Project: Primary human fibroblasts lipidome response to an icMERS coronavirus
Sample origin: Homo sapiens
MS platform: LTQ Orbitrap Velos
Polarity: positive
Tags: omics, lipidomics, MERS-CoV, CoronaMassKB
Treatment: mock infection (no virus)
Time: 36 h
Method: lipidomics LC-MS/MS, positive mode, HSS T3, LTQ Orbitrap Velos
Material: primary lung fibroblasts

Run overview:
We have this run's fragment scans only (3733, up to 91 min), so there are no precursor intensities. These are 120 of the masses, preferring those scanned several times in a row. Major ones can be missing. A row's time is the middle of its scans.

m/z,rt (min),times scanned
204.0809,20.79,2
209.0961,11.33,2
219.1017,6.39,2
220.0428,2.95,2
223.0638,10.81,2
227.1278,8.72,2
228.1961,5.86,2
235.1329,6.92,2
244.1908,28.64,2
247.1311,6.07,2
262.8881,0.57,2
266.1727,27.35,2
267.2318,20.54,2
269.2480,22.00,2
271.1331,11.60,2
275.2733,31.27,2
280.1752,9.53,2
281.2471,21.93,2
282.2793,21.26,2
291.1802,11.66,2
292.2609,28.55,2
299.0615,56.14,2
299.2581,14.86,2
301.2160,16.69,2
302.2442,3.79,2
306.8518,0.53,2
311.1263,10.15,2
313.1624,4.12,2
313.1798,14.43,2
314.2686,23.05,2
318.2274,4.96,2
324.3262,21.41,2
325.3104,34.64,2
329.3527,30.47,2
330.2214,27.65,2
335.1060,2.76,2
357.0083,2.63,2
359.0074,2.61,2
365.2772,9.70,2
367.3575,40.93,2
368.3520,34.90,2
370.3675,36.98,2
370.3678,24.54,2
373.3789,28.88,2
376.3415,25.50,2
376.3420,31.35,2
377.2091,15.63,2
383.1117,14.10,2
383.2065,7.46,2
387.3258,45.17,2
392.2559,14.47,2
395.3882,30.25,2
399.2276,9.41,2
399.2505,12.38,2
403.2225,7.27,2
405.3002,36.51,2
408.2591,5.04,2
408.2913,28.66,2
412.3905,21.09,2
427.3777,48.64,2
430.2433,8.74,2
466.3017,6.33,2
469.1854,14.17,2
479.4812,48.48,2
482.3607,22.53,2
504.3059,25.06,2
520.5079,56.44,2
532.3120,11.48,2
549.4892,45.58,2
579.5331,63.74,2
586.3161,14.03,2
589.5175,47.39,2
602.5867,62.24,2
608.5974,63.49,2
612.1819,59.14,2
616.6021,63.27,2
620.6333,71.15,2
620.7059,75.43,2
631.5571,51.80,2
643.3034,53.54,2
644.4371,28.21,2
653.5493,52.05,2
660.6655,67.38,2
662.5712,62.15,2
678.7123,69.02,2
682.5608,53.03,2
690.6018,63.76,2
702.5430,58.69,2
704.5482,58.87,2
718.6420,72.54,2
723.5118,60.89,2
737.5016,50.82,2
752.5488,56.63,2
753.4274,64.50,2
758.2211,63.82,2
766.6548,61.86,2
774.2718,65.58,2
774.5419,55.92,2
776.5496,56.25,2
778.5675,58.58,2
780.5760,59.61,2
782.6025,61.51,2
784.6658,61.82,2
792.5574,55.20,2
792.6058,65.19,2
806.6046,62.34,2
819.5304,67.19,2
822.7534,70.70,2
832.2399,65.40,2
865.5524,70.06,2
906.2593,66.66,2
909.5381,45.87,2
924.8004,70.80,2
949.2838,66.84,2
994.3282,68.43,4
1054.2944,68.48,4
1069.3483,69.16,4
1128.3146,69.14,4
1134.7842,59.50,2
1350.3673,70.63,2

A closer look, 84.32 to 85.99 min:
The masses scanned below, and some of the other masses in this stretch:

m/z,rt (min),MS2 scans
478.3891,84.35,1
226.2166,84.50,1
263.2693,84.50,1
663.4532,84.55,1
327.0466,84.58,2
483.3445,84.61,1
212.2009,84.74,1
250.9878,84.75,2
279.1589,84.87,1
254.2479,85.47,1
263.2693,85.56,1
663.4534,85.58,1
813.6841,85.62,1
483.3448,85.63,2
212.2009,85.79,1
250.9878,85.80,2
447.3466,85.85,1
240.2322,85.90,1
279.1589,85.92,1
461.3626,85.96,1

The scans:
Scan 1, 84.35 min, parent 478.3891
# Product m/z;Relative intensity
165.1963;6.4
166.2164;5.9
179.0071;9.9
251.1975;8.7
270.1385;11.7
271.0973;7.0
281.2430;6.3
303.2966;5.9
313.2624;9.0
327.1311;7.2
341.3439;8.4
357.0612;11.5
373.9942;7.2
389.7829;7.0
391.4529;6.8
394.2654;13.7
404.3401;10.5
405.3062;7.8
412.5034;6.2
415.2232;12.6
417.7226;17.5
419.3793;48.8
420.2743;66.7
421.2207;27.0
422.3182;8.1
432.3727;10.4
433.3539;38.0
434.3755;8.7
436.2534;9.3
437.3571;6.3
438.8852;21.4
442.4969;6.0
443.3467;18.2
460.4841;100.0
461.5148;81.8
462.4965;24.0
Best ion formula, uncertain: C29H52NO4+. This scan alone may not settle the call. Some main peaks are unassigned, so the spectrum may be mixed.

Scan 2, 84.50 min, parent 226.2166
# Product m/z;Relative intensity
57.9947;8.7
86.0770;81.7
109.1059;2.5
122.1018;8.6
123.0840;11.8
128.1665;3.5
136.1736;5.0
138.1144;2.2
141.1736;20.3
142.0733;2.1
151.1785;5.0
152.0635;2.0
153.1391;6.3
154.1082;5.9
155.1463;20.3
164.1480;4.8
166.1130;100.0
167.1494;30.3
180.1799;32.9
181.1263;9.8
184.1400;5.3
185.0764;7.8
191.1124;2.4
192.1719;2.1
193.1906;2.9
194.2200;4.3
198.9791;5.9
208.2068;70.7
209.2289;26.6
Mass differences fit H2O to 208.2068. Fragments with one fitting formula: 153.1391 C9H17N2+.

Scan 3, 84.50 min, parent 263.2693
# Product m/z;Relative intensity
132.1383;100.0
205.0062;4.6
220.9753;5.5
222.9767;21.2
Best ion formula, uncertain: C14H35N2O2+.
Peak formulas, by exact mass:
- m/z 132.1383 C7H18NO+

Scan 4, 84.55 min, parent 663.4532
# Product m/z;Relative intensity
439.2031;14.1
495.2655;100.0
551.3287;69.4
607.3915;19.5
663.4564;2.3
[M+H]+ of C42H63O4P, probably Tris(2,4-di-tert-butylphenyl)phosphate, CC(C)(C)c1ccc(OP(=O)(Oc2ccc(C(C)(C)C)cc2C(C)(C)C)Oc2ccc(C(C)(C)C)cc2C(C)(C)C)c(C(C)(C)C)c1. Likely class: Organic phosphoric acids and derivatives.
Peak formulas, by exact mass:
- m/z 439.2031 C26H32O4P+
- m/z 495.2655 C30H40O4P+
- m/z 551.3287 C34H48O4P+
- m/z 607.3915 C38H56O4P+ (C4H8 lost)
- m/z 663.4564 C42H64O4P+ precursor
Ranked candidates for C42H63O4P [M+H]+:
- Tris(2,4-di-tert-butylphenyl)phosphate, CC(C)(C)c1ccc(OP(=O)(Oc2ccc(C(C)(C)C)cc2C(C)(C)C)Oc2ccc(C(C)(C)C)cc2C(C)(C)C)c(C(C)(C)C)c1: 0.80
- tris(3,5-ditert-butylphenyl) phosphate, CC(C)(C)c1cc(OP(=O)(Oc2cc(C(C)(C)C)cc(C(C)(C)C)c2)Oc2cc(C(C)(C)C)cc(C(C)(C)C)c2)cc(C(C)(C)C)c1: 0.04
- something else: 0.16

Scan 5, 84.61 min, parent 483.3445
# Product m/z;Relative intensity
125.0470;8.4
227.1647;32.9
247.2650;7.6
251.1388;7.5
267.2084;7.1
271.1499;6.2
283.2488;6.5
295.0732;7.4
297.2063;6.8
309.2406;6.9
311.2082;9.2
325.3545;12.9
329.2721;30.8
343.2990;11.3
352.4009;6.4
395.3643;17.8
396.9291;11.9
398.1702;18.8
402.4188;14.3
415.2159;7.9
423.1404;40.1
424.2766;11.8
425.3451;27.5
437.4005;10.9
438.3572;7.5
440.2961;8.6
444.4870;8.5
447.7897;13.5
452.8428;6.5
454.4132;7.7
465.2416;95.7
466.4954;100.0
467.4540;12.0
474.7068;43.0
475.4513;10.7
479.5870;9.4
Best ion formula, uncertain: C29H48NaO4+. This ion alone may not settle the call.

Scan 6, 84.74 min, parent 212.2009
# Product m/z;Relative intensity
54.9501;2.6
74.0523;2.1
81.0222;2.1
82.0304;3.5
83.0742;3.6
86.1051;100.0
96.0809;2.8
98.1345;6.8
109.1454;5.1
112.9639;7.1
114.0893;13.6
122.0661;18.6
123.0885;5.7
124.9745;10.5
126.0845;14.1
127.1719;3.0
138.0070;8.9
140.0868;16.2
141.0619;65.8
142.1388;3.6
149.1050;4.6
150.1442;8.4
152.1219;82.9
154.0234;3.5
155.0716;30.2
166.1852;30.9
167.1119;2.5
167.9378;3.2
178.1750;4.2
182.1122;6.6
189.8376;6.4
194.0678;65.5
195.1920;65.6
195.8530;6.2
Best ion formula, uncertain: C13H26NO+. Some main peaks are unassigned, so the spectrum may be mixed.

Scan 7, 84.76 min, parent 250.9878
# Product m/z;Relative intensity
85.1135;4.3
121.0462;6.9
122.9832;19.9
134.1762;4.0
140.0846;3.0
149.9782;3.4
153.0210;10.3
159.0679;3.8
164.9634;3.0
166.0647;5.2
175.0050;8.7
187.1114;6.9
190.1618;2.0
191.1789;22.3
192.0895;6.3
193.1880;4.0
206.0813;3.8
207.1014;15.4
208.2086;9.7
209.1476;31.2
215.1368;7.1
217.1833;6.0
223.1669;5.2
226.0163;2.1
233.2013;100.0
Likely inorganic or metal-containing ion. This scan alone may not settle the call.

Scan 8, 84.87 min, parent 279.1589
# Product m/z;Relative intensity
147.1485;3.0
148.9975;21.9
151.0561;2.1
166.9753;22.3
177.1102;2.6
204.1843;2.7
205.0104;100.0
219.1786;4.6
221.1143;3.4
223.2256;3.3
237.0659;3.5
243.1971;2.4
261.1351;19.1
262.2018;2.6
Ion formula C16H23O4+; adduct and structure open. This scan alone may not settle the call. Some main peaks are unassigned, so the spectrum may be mixed.

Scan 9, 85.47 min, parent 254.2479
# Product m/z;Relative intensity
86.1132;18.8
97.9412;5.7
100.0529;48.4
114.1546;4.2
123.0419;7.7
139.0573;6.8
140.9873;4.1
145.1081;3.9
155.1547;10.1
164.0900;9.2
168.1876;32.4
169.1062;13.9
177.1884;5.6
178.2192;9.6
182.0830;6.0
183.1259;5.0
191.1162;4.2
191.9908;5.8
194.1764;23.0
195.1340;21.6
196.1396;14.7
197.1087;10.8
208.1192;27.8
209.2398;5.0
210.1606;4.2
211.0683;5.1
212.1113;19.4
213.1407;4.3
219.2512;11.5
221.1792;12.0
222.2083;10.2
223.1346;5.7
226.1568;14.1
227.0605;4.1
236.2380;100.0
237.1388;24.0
Best ion formula, uncertain: C16H32NO+. Some main peaks are unassigned, so the spectrum may be mixed.

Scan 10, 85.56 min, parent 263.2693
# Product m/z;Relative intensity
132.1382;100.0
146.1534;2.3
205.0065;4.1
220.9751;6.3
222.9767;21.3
Best ion formula, uncertain: C14H35N2O2+.
Peak formulas, by exact mass:
- m/z 132.1382 C7H18NO+

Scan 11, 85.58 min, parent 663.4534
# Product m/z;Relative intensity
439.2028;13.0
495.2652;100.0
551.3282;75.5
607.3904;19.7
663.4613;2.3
[M+H]+ of C42H63O4P, probably Tris(2,4-di-tert-butylphenyl)phosphate, CC(C)(C)c1ccc(OP(=O)(Oc2ccc(C(C)(C)C)cc2C(C)(C)C)Oc2ccc(C(C)(C)C)cc2C(C)(C)C)c(C(C)(C)C)c1. Likely class: Organic phosphoric acids and derivatives.
Peak formulas, by exact mass:
- m/z 439.2028 C26H32O4P+
- m/z 495.2652 C30H40O4P+
- m/z 551.3282 C34H48O4P+
- m/z 607.3904 C38H56O4P+ (C4H8 lost)
- m/z 663.4613 C42H64O4P+ precursor
Ranked candidates for C42H63O4P [M+H]+:
- Tris(2,4-di-tert-butylphenyl)phosphate, CC(C)(C)c1ccc(OP(=O)(Oc2ccc(C(C)(C)C)cc2C(C)(C)C)Oc2ccc(C(C)(C)C)cc2C(C)(C)C)c(C(C)(C)C)c1: 0.80
- tris(3,5-ditert-butylphenyl) phosphate, CC(C)(C)c1cc(OP(=O)(Oc2cc(C(C)(C)C)cc(C(C)(C)C)c2)Oc2cc(C(C)(C)C)cc(C(C)(C)C)c2)cc(C(C)(C)C)c1: 0.04
- something else: 0.16

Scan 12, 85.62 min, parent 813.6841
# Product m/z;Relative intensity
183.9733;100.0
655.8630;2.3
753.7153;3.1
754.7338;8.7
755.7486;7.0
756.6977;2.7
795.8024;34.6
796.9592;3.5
Best ion formula, uncertain: C47H94N2O6P+. This scan alone may not settle the call.

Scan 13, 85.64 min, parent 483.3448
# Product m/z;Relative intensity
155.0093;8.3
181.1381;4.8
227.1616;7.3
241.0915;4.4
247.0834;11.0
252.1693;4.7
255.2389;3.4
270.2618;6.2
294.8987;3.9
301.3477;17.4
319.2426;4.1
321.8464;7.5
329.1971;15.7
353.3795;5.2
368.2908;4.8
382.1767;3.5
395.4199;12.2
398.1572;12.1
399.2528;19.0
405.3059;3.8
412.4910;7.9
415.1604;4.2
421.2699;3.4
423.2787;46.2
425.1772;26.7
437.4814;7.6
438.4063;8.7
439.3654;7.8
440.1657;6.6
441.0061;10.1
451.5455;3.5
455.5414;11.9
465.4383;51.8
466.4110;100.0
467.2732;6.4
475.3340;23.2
Best ion formula, uncertain: C29H48NaO4+. This ion alone may not settle the call.

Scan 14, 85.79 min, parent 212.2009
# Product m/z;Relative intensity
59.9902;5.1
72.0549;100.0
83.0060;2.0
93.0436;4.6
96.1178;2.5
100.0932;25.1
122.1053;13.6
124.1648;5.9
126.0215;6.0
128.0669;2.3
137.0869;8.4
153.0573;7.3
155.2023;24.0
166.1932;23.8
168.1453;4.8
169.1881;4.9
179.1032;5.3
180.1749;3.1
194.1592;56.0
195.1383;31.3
Best ion formula, uncertain: C13H26NO+. This scan alone may not settle the call. Some main peaks are unassigned, so the spectrum may be mixed.

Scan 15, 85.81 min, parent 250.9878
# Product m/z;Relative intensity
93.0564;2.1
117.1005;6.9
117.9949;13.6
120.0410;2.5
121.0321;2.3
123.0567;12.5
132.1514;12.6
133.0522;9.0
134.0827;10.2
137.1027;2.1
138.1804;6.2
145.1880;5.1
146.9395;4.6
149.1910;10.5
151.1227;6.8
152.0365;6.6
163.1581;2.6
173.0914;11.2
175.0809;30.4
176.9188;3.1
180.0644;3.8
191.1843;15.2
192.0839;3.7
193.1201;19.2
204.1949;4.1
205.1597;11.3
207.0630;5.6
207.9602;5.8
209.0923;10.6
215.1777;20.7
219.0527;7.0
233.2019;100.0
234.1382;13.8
Likely inorganic or metal-containing ion. This scan alone may not settle the call.

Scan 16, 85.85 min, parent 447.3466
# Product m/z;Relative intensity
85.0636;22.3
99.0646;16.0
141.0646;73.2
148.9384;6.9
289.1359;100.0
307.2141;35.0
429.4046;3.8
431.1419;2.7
Best ion formula, uncertain: C28H47O4+. This scan alone may not settle the call. Some main peaks are unassigned, so the spectrum may be mixed.

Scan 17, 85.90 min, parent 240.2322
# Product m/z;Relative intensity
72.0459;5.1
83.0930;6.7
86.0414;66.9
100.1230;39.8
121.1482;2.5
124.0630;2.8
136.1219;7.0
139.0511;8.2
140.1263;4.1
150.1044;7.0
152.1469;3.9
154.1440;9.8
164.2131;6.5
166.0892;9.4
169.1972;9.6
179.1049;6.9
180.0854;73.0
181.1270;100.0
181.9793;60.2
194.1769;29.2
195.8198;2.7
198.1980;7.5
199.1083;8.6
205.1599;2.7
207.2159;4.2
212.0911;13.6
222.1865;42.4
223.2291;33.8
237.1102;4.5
Best ion formula, uncertain: C15H30NO+. This scan alone may not settle the call. Some main peaks are unassigned, so the spectrum may be mixed.

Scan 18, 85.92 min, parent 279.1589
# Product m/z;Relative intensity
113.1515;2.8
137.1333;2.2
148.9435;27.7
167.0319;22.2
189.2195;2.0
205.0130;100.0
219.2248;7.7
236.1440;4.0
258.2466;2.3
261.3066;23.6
Ion formula C16H23O4+; adduct and structure open. This scan alone may not settle the call. Some main peaks are unassigned, so the spectrum may be mixed.

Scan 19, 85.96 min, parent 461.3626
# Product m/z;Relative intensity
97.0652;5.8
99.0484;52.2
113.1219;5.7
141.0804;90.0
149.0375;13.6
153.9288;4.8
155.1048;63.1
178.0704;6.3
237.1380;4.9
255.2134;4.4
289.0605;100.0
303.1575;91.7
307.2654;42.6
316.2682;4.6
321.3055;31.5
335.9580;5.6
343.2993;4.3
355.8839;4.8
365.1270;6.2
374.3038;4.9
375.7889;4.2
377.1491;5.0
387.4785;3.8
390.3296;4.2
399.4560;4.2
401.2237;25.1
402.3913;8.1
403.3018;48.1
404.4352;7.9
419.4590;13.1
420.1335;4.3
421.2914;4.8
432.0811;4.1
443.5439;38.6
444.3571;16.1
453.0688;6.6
Ion formula C29H49O4+; adduct and structure open. This scan alone may not settle the call. Some main peaks are unassigned, so the spectrum may be mixed.

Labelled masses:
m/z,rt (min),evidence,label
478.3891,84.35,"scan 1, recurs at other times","tentatively C29H52NO4+ (the spectrum may be mixed) (perhaps background, or a peak's tail)"
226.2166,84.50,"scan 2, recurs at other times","unassigned (perhaps background, or a peak's tail)"
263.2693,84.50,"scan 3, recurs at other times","tentatively C14H35N2O2+ (perhaps background, or a peak's tail)"
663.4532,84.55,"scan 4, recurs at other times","likely Tris(2,4-di-tert-butylphenyl)phosphate, C42H63O4P [M+H]+, usually a lab contaminant (perhaps background, or a peak's tail)"
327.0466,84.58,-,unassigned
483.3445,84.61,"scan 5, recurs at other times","tentatively C29H48NaO4+ (perhaps background, or a peak's tail)"
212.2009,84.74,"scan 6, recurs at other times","tentatively C13H26NO+ (the spectrum may be mixed) (perhaps background, or a peak's tail)"
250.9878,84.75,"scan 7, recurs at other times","probably an inorganic or metal-containing ion (perhaps background, or a peak's tail)"
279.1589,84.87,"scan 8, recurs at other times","probably C16H23O4+ (the spectrum may be mixed) (perhaps background, or a peak's tail)"
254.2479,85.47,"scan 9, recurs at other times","tentatively C16H32NO+ (the spectrum may be mixed) (perhaps background, or a peak's tail)"
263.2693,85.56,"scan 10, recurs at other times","tentatively C14H35N2O2+ (perhaps background, or a peak's tail)"
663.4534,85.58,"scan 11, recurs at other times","likely Tris(2,4-di-tert-butylphenyl)phosphate, C42H63O4P [M+H]+, usually a lab contaminant (perhaps background, or a peak's tail)"
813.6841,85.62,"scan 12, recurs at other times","tentatively C47H94N2O6P+ (perhaps background, or a peak's tail)"
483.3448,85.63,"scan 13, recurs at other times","tentatively C29H48NaO4+ (perhaps background, or a peak's tail)"
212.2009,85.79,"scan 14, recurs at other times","tentatively C13H26NO+ (the spectrum may be mixed) (perhaps background, or a peak's tail)"
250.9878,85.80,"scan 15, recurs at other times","probably an inorganic or metal-containing ion (perhaps background, or a peak's tail)"
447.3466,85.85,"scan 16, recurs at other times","tentatively C28H47O4+ (the spectrum may be mixed) (perhaps background, or a peak's tail)"
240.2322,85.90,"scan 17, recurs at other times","tentatively C15H30NO+ (the spectrum may be mixed) (perhaps background, or a peak's tail)"
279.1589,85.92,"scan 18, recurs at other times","probably C16H23O4+ (the spectrum may be mixed) (perhaps background, or a peak's tail)"
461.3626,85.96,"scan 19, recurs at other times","probably C29H49O4+ (the spectrum may be mixed) (perhaps background, or a peak's tail)"